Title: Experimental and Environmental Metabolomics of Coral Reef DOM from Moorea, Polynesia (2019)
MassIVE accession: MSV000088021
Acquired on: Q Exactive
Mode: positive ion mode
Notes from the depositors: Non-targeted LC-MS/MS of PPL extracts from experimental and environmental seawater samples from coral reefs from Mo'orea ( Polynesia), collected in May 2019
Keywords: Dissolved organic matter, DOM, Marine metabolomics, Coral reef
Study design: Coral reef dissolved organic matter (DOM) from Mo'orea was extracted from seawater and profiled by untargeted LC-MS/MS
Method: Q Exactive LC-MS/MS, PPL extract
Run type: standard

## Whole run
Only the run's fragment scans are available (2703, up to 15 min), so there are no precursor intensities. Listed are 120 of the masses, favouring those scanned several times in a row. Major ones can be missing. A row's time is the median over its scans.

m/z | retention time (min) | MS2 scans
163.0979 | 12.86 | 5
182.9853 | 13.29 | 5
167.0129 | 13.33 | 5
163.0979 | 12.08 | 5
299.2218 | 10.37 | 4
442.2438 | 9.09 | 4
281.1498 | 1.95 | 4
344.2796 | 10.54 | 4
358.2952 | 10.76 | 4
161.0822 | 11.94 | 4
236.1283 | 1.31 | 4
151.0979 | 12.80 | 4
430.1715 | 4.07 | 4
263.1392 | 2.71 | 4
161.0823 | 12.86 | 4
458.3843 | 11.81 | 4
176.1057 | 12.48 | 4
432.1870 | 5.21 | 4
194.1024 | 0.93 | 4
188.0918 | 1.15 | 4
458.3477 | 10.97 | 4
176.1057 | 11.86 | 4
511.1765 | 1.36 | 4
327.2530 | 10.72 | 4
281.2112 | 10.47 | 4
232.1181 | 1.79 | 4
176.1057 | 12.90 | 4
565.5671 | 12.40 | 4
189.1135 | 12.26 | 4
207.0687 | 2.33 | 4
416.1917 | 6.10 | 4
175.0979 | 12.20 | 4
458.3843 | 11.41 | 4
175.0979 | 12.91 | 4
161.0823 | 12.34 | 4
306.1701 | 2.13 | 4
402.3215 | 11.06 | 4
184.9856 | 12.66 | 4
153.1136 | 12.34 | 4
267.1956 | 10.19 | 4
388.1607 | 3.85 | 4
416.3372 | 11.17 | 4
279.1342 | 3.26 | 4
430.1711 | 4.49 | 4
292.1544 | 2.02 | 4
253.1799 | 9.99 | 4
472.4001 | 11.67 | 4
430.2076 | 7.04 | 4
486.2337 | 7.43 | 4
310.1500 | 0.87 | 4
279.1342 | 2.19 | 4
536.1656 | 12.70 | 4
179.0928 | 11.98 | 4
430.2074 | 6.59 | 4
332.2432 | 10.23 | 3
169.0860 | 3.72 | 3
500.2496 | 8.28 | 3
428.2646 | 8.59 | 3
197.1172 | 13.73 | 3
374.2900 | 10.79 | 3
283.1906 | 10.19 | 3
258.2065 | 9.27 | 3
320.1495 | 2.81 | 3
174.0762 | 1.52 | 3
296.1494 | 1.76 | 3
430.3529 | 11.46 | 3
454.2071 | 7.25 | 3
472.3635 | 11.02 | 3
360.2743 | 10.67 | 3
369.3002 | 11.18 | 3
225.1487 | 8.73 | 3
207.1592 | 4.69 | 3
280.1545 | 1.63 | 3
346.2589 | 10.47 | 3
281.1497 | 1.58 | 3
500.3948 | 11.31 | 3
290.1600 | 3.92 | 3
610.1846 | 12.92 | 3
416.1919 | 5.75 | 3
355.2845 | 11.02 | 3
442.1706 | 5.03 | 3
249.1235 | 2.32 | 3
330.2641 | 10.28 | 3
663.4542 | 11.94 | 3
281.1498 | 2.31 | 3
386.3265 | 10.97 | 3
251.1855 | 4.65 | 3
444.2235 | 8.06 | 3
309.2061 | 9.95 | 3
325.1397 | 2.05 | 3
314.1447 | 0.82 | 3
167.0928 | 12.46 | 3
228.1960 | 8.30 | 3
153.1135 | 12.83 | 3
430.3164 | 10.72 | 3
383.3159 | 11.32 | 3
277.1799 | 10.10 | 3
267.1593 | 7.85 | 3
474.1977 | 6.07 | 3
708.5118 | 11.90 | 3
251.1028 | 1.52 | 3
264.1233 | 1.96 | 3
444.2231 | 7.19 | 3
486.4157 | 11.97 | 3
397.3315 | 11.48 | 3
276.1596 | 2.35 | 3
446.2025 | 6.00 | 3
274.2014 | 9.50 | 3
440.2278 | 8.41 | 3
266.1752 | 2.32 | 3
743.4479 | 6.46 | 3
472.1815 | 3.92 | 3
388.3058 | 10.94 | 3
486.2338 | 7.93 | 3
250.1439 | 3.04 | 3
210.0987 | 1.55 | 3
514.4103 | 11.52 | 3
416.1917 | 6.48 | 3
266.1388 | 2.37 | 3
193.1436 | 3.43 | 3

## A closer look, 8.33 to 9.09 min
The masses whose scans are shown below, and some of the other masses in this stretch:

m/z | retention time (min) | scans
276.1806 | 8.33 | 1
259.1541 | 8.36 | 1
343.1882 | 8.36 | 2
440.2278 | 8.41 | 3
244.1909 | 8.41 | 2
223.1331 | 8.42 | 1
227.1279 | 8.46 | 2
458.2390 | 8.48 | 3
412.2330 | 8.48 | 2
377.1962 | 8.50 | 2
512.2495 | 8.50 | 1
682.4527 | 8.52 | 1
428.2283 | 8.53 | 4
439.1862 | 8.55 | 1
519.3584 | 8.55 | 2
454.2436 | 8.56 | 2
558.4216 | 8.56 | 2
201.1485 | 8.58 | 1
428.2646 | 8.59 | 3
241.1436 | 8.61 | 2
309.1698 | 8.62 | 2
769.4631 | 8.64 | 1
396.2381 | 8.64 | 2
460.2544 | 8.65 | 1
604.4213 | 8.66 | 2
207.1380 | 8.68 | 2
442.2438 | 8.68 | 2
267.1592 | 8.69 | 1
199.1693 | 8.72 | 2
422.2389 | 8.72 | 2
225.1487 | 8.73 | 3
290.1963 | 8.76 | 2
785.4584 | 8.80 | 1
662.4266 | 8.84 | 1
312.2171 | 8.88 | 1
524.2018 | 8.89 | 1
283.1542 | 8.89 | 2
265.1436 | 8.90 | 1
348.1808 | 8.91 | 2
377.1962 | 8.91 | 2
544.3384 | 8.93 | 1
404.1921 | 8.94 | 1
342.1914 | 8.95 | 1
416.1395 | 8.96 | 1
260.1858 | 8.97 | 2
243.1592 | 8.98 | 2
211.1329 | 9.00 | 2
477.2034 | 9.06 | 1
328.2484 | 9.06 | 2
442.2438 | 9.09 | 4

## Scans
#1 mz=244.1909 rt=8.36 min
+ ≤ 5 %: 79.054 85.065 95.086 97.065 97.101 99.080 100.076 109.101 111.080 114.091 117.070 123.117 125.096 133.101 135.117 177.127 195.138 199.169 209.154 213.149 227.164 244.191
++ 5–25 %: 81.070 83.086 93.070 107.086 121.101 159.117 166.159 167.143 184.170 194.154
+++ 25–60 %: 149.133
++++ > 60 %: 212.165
Likely formula C13H25NO3 ([M+H]+, ion C13H26NO3+). (p = 1.00). Likely class: Fatty Acyls.
Assigned peaks: m/z 81.070 C6H9+; m/z 83.086 C6H11+; m/z 93.070 C7H9+; m/z 95.086 C7H11+; m/z 97.065 C6H9O+; m/z 107.086 C8H11+; m/z 111.080 C7H11O+; m/z 121.101 C9H13+; m/z 149.133 C11H17+; m/z 159.117 C12H15+; m/z 166.159 C11H20N+ (C2H6O3 lost); m/z 167.143 C11H19O+ (C2H7NO2 lost); m/z 177.127 C12H17O+; m/z 184.170 C11H22NO+ (C2H4O2 lost); m/z 194.154 C12H20NO+; m/z 212.165 C12H22NO2+ (CH4O lost); m/z 244.191 C13H26NO3+ precursor

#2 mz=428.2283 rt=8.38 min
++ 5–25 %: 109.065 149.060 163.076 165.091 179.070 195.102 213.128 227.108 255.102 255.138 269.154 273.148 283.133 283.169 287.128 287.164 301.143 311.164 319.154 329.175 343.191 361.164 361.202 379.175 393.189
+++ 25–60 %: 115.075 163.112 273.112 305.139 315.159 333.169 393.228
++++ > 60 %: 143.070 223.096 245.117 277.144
Likely formula C21H30O8 ([M+NH4]+, ion C21H34NO8+). (p = 0.95).
Assigned peaks: m/z 109.065 C7H9O+; m/z 115.075 C6H11O2+; m/z 143.070 C7H11O3+; m/z 149.060 C9H9O2+; m/z 163.076 C10H11O2+; m/z 163.112 C11H15O+; m/z 165.091 C10H13O2+; m/z 179.070 C10H11O3+; m/z 195.102 C11H15O3+; m/z 213.128 C15H17O+; m/z 223.096 C12H15O4+; m/z 227.108 C15H15O2+; m/z 269.154 C18H21O2+; m/z 277.144 C16H21O4+; m/z 283.133 C18H19O3+; m/z 283.169 C19H23O2+; m/z 287.164 C18H23O3+; m/z 301.143 C18H21O4+; m/z 311.164 C20H23O3+; m/z 315.159 C19H23O4+; m/z 319.154 C18H23O5+; m/z 329.175 C20H25O4+; m/z 333.169 C19H25O5+; m/z 361.164 C20H25O6+; m/z 379.175 C20H27O7+

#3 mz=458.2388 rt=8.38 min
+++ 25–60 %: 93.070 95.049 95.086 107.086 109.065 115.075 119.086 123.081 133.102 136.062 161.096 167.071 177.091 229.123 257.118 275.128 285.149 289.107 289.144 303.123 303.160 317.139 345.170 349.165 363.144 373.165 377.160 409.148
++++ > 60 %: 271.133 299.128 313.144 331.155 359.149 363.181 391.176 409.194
Likely formula C22H32O9 ([M+NH4]+, ion C22H36NO9+). (p = 0.96).
Assigned peaks: m/z 93.070 C7H9+; m/z 95.049 C6H7O+; m/z 95.086 C7H11+; m/z 107.086 C8H11+; m/z 109.065 C7H9O+; m/z 115.075 C6H11O2+; m/z 119.086 C9H11+; m/z 123.081 C8H11O+; m/z 133.102 C10H13+; m/z 161.096 C11H13O+; m/z 167.071 C9H11O3+; m/z 177.091 C11H13O2+; m/z 229.123 C15H17O2+; m/z 313.144 C19H21O4+; m/z 331.155 C19H23O5+; m/z 345.170 C20H25O5+; m/z 349.165 C19H25O6+; m/z 359.149 C20H23O6+; m/z 363.144 C19H23O7+; m/z 363.181 C20H27O6+; m/z 373.165 C21H25O6+; m/z 377.160 C20H25O7+; m/z 391.176 C21H27O7+

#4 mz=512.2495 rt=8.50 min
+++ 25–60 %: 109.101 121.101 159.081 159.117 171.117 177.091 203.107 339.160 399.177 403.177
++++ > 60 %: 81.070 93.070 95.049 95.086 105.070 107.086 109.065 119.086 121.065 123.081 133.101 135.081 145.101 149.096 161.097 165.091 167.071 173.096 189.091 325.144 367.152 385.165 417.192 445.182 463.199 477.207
Likely formula C25H34O10 ([M+NH4]+, ion C25H38NO10+). (p = 0.95).
Assigned peaks: m/z 81.070 C6H9+; m/z 93.070 C7H9+; m/z 95.049 C6H7O+; m/z 95.086 C7H11+; m/z 105.070 C8H9+; m/z 107.086 C8H11+; m/z 109.065 C7H9O+; m/z 109.101 C8H13+; m/z 119.086 C9H11+; m/z 121.065 C8H9O+; m/z 121.101 C9H13+; m/z 123.081 C8H11O+; m/z 133.101 C10H13+; m/z 135.081 C9H11O+; m/z 145.101 C11H13+; m/z 149.096 C10H13O+; m/z 159.081 C11H11O+; m/z 159.117 C12H15+; m/z 161.097 C11H13O+; m/z 165.091 C10H13O2+; m/z 167.071 C9H11O3+; m/z 171.117 C13H15+; m/z 173.096 C12H13O+; m/z 177.091 C11H13O2+; m/z 189.091 C12H13O2+; m/z 203.107 C13H15O2+; m/z 385.165 C22H25O6+; m/z 417.192 C23H29O7+

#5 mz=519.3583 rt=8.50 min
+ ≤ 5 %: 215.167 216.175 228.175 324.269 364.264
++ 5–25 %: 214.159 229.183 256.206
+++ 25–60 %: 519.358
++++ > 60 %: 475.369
Likely formula C33H46N2O3 ([M+H]+, ion C33H47N2O3+). (p = 0.73).
Assigned peaks: m/z 214.159 C15H20N+; m/z 229.183 C16H23N+•; m/z 256.206 C18H26N+; m/z 324.269 C23H34N+; m/z 475.369 C32H47N2O+ (CO2 lost); m/z 519.358 C33H47N2O3+ precursor

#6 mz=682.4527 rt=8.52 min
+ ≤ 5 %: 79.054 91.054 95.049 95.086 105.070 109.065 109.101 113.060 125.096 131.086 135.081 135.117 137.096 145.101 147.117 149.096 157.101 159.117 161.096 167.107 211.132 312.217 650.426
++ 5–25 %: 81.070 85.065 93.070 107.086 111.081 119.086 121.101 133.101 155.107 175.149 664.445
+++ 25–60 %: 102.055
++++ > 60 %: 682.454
Composition C37H64NO10+; not identified further. (p = 0.97).
Assigned peaks: m/z 79.054 C6H7+; m/z 81.070 C6H9+; m/z 85.065 C5H9O+; m/z 91.054 C7H7+; m/z 93.070 C7H9+; m/z 95.049 C6H7O+; m/z 95.086 C7H11+; m/z 102.055 C4H8NO2+; m/z 105.070 C8H9+; m/z 107.086 C8H11+; m/z 109.065 C7H9O+; m/z 109.101 C8H13+; m/z 111.081 C7H11O+; m/z 113.060 C6H9O2+; m/z 119.086 C9H11+; m/z 121.101 C9H13+; m/z 125.096 C8H13O+; m/z 131.086 C10H11+; m/z 133.101 C10H13+; m/z 135.081 C9H11O+; m/z 135.117 C10H15+; m/z 137.096 C9H13O+; m/z 145.101 C11H13+; m/z 147.117 C11H15+; m/z 149.096 C10H13O+; m/z 155.107 C9H15O2+; m/z 157.101 C12H13+; m/z 159.117 C12H15+; m/z 161.096 C11H13O+; m/z 167.107 C10H15O2+; m/z 175.149 C13H19+; m/z 312.217 C17H30NO4+; m/z 650.426 C36H60NO9+ (CH4O lost); m/z 682.454 C37H64NO10+ precursor

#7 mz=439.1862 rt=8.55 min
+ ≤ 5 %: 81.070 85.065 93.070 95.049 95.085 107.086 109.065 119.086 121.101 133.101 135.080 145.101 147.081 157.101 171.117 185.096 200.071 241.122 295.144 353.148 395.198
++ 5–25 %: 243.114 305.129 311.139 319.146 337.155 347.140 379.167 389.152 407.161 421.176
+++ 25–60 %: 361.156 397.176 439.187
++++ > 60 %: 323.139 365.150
Likely formula C24H26N2O6 ([M+H]+, ion C24H27N2O6+). (p = 0.87).
Assigned peaks: m/z 243.114 C14H15N2O2+; m/z 305.129 C19H17N2O2+; m/z 311.139 C18H19N2O3+; m/z 323.139 C19H19N2O3+; m/z 337.155 C20H21N2O3+; m/z 347.140 C21H19N2O3+ (C3H8O3 lost); m/z 361.156 C22H21N2O3+ (C2H6O3 lost); m/z 365.150 C21H21N2O4+ (C3H6O2 lost); m/z 379.167 C22H23N2O4+ (C2H4O2 lost); m/z 397.176 C22H25N2O5+ (C2H2O lost); m/z 407.161 C23H23N2O5+ (CH4O lost); m/z 421.176 C24H25N2O5+ (H2O lost); m/z 439.187 C24H27N2O6+ precursor

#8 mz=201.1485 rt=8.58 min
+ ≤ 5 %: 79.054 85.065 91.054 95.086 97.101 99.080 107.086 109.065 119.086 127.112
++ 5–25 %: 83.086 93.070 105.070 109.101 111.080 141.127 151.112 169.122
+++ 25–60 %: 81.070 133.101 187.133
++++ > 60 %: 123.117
Composition C11H21O3+; not identified further. (p = 1.00).
Assigned peaks: m/z 81.070 C6H9+; m/z 83.086 C6H11+; m/z 91.054 C7H7+; m/z 93.070 C7H9+; m/z 105.070 C8H9+; m/z 107.086 C8H11+; m/z 109.101 C8H13+ (C3H8O3 lost); m/z 111.080 C7H11O+ (C4H10O2 lost); m/z 123.117 C9H15+ (C2H6O3 lost); m/z 133.101 C10H13+; m/z 141.127 C9H17O+ (C2H4O2 lost); m/z 151.112 C10H15O+; m/z 169.122 C10H17O2+ (CH4O lost); m/z 187.133 C10H19O3+ (CH2 lost)

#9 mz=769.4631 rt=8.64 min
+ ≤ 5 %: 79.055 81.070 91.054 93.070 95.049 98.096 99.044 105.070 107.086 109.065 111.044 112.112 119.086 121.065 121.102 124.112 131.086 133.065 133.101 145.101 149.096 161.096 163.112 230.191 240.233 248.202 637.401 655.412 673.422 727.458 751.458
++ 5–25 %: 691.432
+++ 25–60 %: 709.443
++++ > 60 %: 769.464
Mass differences fit C2H4O2 to 709.443. Low-mass fragments fit 95.049 C6H7O+. No confident formula. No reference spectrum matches.

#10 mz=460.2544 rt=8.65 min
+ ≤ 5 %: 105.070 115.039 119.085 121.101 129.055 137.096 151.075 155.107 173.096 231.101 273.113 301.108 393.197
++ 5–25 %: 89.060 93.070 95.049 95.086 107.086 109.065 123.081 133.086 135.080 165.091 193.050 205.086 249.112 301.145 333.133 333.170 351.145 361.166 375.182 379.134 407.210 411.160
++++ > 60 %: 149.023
Ion formula probably C22H38NO9+. (p = 0.56).
Assigned peaks: m/z 89.060 C4H9O2+; m/z 93.070 C7H9+; m/z 95.049 C6H7O+; m/z 95.086 C7H11+; m/z 105.070 C8H9+; m/z 107.086 C8H11+; m/z 109.065 C7H9O+; m/z 115.039 C5H7O3+; m/z 119.085 C9H11+; m/z 121.101 C9H13+; m/z 123.081 C8H11O+; m/z 129.055 C6H9O3+; m/z 133.086 C6H13O3+; m/z 135.080 C9H11O+; m/z 137.096 C9H13O+; m/z 149.023 C8H5O3+; m/z 151.075 C9H11O2+; m/z 155.107 C9H15O2+; m/z 165.091 C10H13O2+; m/z 173.096 C12H13O+; m/z 193.050 C10H9O4+; m/z 205.086 C12H13O3+; m/z 231.101 C14H15O3+; m/z 249.112 C14H17O4+; m/z 333.170 C19H25O5+; m/z 361.166 C20H25O6+

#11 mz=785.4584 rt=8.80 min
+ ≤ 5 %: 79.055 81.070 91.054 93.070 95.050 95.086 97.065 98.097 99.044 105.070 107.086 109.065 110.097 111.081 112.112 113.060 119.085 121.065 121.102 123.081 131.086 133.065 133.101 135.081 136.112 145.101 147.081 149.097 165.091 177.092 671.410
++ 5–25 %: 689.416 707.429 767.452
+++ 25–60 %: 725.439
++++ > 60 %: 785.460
Mass differences fit C2H4O2 to 725.439. Low-mass fragments fit 165.091 C10H13O2+, 149.097 C10H13O+, 145.101 C11H13+, 136.112 C9H14N+, 135.081 C9H11O+, 133.101 C10H13+, 131.086 C10H11+, 123.081 C8H11O+, 121.102 C9H13+, 121.065 C8H9O+, 119.085 C9H11+, 113.060 C6H9O2+, 112.112 C7H14N+, 111.081 C7H11O+, 110.097 C7H12N+, 109.065 C7H9O+, 107.086 C8H11+, 105.070 C8H9+, 99.044 C5H7O2+, 98.097 C6H12N+, 97.065 C6H9O+, 95.086 C7H11+, 95.050 C6H7O+, 93.070 C7H9+, 91.054 C7H7+, 81.070 C6H9+, 79.055 C6H7+. No confident formula. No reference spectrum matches.

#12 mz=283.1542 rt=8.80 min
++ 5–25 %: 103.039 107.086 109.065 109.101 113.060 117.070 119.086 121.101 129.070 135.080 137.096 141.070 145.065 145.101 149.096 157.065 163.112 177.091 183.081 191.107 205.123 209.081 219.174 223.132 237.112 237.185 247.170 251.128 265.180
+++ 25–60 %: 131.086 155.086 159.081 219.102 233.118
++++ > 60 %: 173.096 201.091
Likely formula C15H22O5 ([M+H]+, ion C15H23O5+). (p = 0.89).
Assigned peaks: m/z 103.039 C4H7O3+; m/z 107.086 C8H11+; m/z 109.065 C7H9O+; m/z 109.101 C8H13+; m/z 113.060 C6H9O2+; m/z 117.070 C9H9+; m/z 119.086 C9H11+; m/z 121.101 C9H13+; m/z 129.070 C10H9+; m/z 131.086 C10H11+; m/z 135.080 C9H11O+; m/z 137.096 C9H13O+; m/z 141.070 C11H9+; m/z 145.065 C10H9O+; m/z 145.101 C11H13+; m/z 149.096 C10H13O+; m/z 155.086 C12H11+; m/z 163.112 C11H15O+; m/z 173.096 C12H13O+; m/z 177.091 C11H13O2+; m/z 183.081 C13H11O+; m/z 191.107 C12H15O2+ (C3H8O3 lost); m/z 201.091 C13H13O2+; m/z 205.123 C13H17O2+ (C2H6O3 lost); m/z 209.081 C11H13O4+ (C4H10O lost); m/z 219.102 C13H15O3+; m/z 223.132 C13H19O3+ (C2H4O2 lost); m/z 233.118 C14H17O3+; m/z 237.112 C13H17O4+ (C2H6O lost); m/z 251.128 C14H19O4+ (CH4O lost)

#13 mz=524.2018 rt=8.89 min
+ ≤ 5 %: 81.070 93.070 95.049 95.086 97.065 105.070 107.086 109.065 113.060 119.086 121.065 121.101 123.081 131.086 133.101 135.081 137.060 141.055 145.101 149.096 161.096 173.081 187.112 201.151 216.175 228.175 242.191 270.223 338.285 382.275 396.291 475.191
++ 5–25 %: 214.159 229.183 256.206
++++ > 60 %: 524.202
Low-mass fragments fit 173.081 C8H13O4+, 133.101 C10H13+, 109.065 C7H9O+, 107.086 C8H11+, 95.086 C7H11+, 95.049 C6H7O+. No confident formula. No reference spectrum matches.

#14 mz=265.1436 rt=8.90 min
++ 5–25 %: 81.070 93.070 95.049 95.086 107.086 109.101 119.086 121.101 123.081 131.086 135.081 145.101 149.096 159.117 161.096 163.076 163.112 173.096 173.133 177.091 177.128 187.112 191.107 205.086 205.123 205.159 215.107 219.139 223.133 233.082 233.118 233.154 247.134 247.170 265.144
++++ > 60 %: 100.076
Composition C15H21O4+; not identified further.

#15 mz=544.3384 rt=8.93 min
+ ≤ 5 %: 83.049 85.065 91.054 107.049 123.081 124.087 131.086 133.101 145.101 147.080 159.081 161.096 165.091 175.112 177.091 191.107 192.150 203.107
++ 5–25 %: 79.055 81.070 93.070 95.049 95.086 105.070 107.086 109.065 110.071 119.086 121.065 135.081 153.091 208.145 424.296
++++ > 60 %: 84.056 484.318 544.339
Likely formula C30H45N3O6 ([M+H]+, ion C30H46N3O6+). (p = 0.83).
Assigned peaks: m/z 79.055 C6H7+; m/z 81.070 C6H9+; m/z 83.049 C5H7O+; m/z 84.056 C3H6N3+; m/z 85.065 C5H9O+; m/z 91.054 C7H7+; m/z 93.070 C7H9+; m/z 95.049 C6H7O+; m/z 95.086 C7H11+; m/z 105.070 C8H9+; m/z 107.049 C7H7O+; m/z 107.086 C8H11+; m/z 109.065 C7H9O+; m/z 110.071 C5H8N3+; m/z 119.086 C9H11+; m/z 121.065 C8H9O+; m/z 123.081 C8H11O+; m/z 124.087 C6H10N3+; m/z 131.086 C10H11+; m/z 133.101 C10H13+; m/z 135.081 C9H11O+; m/z 145.101 C11H13+; m/z 147.080 C10H11O+; m/z 153.091 C9H13O2+; m/z 159.081 C11H11O+; m/z 161.096 C11H13O+; m/z 165.091 C10H13O2+; m/z 175.112 C12H15O+; m/z 177.091 C11H13O2+; m/z 191.107 C12H15O2+; m/z 192.150 C11H18N3+; m/z 203.107 C13H15O2+; m/z 208.145 C11H18N3O+; m/z 424.296 C26H38N3O2+; m/z 484.318 C28H42N3O4+ (C2H4O2 lost); m/z 544.339 C30H46N3O6+ precursor

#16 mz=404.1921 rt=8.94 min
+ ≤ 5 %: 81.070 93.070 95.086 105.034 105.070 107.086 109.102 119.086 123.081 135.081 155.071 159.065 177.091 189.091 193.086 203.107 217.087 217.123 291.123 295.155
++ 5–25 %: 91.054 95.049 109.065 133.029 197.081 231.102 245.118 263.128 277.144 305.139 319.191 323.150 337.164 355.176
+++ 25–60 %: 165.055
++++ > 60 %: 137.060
Ion formula probably C18H30NO9+. (p = 0.56).
Assigned peaks: m/z 81.070 C6H9+; m/z 91.054 C7H7+; m/z 93.070 C7H9+; m/z 95.049 C6H7O+; m/z 95.086 C7H11+; m/z 107.086 C8H11+; m/z 109.065 C7H9O+; m/z 119.086 C9H11+; m/z 133.029 C8H5O2+; m/z 135.081 C9H11O+; m/z 137.060 C8H9O2+; m/z 155.071 C8H11O3+; m/z 159.065 C7H11O4+; m/z 165.055 C9H9O3+; m/z 197.081 C10H13O4+; m/z 203.107 C13H15O2+; m/z 217.123 C14H17O2+; m/z 245.118 C15H17O3+; m/z 263.128 C15H19O4+; m/z 277.144 C16H21O4+; m/z 305.139 C17H21O5+; m/z 323.150 C17H23O6+

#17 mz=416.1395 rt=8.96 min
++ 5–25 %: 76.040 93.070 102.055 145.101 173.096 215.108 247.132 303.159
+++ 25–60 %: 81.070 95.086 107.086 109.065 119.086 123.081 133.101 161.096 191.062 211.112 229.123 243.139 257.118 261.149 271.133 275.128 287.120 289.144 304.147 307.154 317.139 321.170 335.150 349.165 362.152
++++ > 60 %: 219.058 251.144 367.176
Reads as calcium adduct ion (CaC17H29N2O5Cl+). (p = 0.56)

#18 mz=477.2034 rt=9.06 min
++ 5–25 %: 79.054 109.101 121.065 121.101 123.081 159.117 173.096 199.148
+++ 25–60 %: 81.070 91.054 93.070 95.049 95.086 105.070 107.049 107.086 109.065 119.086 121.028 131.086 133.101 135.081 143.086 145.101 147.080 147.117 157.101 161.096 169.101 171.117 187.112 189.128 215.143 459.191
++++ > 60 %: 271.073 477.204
Candidate ion formulas, none certain: C25H34O7P+ 0.68. Top candidate: [M+H]+ of C25H33O7P. If C25H34O7P+: assigned product ions: 271.073 C12H16O5P+, 215.143 C15H19O+, 199.148 C15H19+, 189.128 C13H17O+, 187.112 C13H15O+, 173.096 C12H13O+, 171.117 C13H15+, 169.101 C13H13+, 161.096 C11H13O+, 159.117 C12H15+, 157.101 C12H13+, 147.117 C11H15+, 147.080 C10H11O+, 145.101 C11H13+, 143.086 C11H11+, 135.081 C9H11O+, 133.101 C10H13+, 131.086 C10H11+, 123.081 C8H11O+, 121.101 C9H13+, 121.065 C8H9O+, 121.028 C7H5O2+, 119.086 C9H11+, 109.101 C8H13+, 109.065 C7H9O+, 107.086 C8H11+, 107.049 C7H7O+, 105.070 C8H9+, 95.086 C7H11+, 95.049 C6H7O+, 93.070 C7H9+, 91.054 C7H7+, 81.070 C6H9+, 79.054 C6H7+. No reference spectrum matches.

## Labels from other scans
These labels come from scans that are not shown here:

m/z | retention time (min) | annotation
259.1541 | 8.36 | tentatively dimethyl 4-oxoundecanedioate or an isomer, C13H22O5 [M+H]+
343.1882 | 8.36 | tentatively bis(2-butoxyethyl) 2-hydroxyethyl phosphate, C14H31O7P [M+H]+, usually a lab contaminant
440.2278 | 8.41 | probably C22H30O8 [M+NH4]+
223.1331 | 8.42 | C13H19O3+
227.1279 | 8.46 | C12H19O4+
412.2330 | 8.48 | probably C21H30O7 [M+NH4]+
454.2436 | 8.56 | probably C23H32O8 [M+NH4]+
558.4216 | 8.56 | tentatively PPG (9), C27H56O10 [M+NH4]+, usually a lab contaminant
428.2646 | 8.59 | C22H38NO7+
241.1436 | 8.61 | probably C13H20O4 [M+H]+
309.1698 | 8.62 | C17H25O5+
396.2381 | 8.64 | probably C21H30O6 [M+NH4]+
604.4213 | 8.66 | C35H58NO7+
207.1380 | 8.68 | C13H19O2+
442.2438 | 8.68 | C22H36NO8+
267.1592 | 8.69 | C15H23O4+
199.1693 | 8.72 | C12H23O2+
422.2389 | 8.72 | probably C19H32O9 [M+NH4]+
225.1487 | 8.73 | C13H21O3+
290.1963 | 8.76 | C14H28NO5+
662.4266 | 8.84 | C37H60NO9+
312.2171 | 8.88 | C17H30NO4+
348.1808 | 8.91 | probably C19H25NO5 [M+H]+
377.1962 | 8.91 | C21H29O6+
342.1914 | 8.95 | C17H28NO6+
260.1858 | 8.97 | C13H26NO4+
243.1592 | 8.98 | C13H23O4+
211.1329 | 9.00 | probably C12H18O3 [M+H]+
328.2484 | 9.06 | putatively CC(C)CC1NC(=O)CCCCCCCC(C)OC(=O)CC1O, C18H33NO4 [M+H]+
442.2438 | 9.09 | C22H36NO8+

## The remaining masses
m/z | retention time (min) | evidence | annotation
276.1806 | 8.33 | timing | probably [M+NH4]+ of the molecule that gives 259.1541 (tentatively dimethyl 4-oxoundecanedioate or an isomer)
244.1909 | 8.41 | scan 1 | probably C13H25NO3 [M+H]+
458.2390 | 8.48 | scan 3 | probably C22H32O9 [M+NH4]+
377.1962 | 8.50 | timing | probably [M+H-H2O]+ of the molecule that gives 412.2330 (C21H30O7)
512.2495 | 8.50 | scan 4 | probably C25H34O10 [M+NH4]+
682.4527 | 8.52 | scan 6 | C37H64NO10+
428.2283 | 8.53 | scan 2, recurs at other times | probably C21H30O8 [M+NH4]+ (perhaps background, or a peak's tail)
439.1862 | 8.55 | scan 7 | probably C24H26N2O6 [M+H]+
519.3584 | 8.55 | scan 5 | probably C33H46N2O3 [M+H]+
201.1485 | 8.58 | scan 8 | C11H21O3+
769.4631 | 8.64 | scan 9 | no label
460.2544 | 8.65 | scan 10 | tentatively C22H38NO9+
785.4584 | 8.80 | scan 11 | no label
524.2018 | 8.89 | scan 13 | no label
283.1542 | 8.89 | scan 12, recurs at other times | probably C15H22O5 [M+H]+ (perhaps background, or a peak's tail)
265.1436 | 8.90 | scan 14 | probably C15H21O4+
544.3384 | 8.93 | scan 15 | probably C30H45N3O6 [M+H]+
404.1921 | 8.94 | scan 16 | tentatively C18H30NO9+
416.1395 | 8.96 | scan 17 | probably a calcium adduct ion
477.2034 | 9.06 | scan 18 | no label

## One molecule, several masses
- At 8.36 min, 2 masses probably come from one molecule, tentatively dimethyl 4-oxoundecanedioate or an isomer (C13H22O5): 259.1541 [M+H]+ and 276.1806 [M+NH4]+.
- At 8.48 min, 2 masses probably come from one molecule, C21H30O7: 412.2330 [M+NH4]+ and 377.1962 [M+H-H2O]+.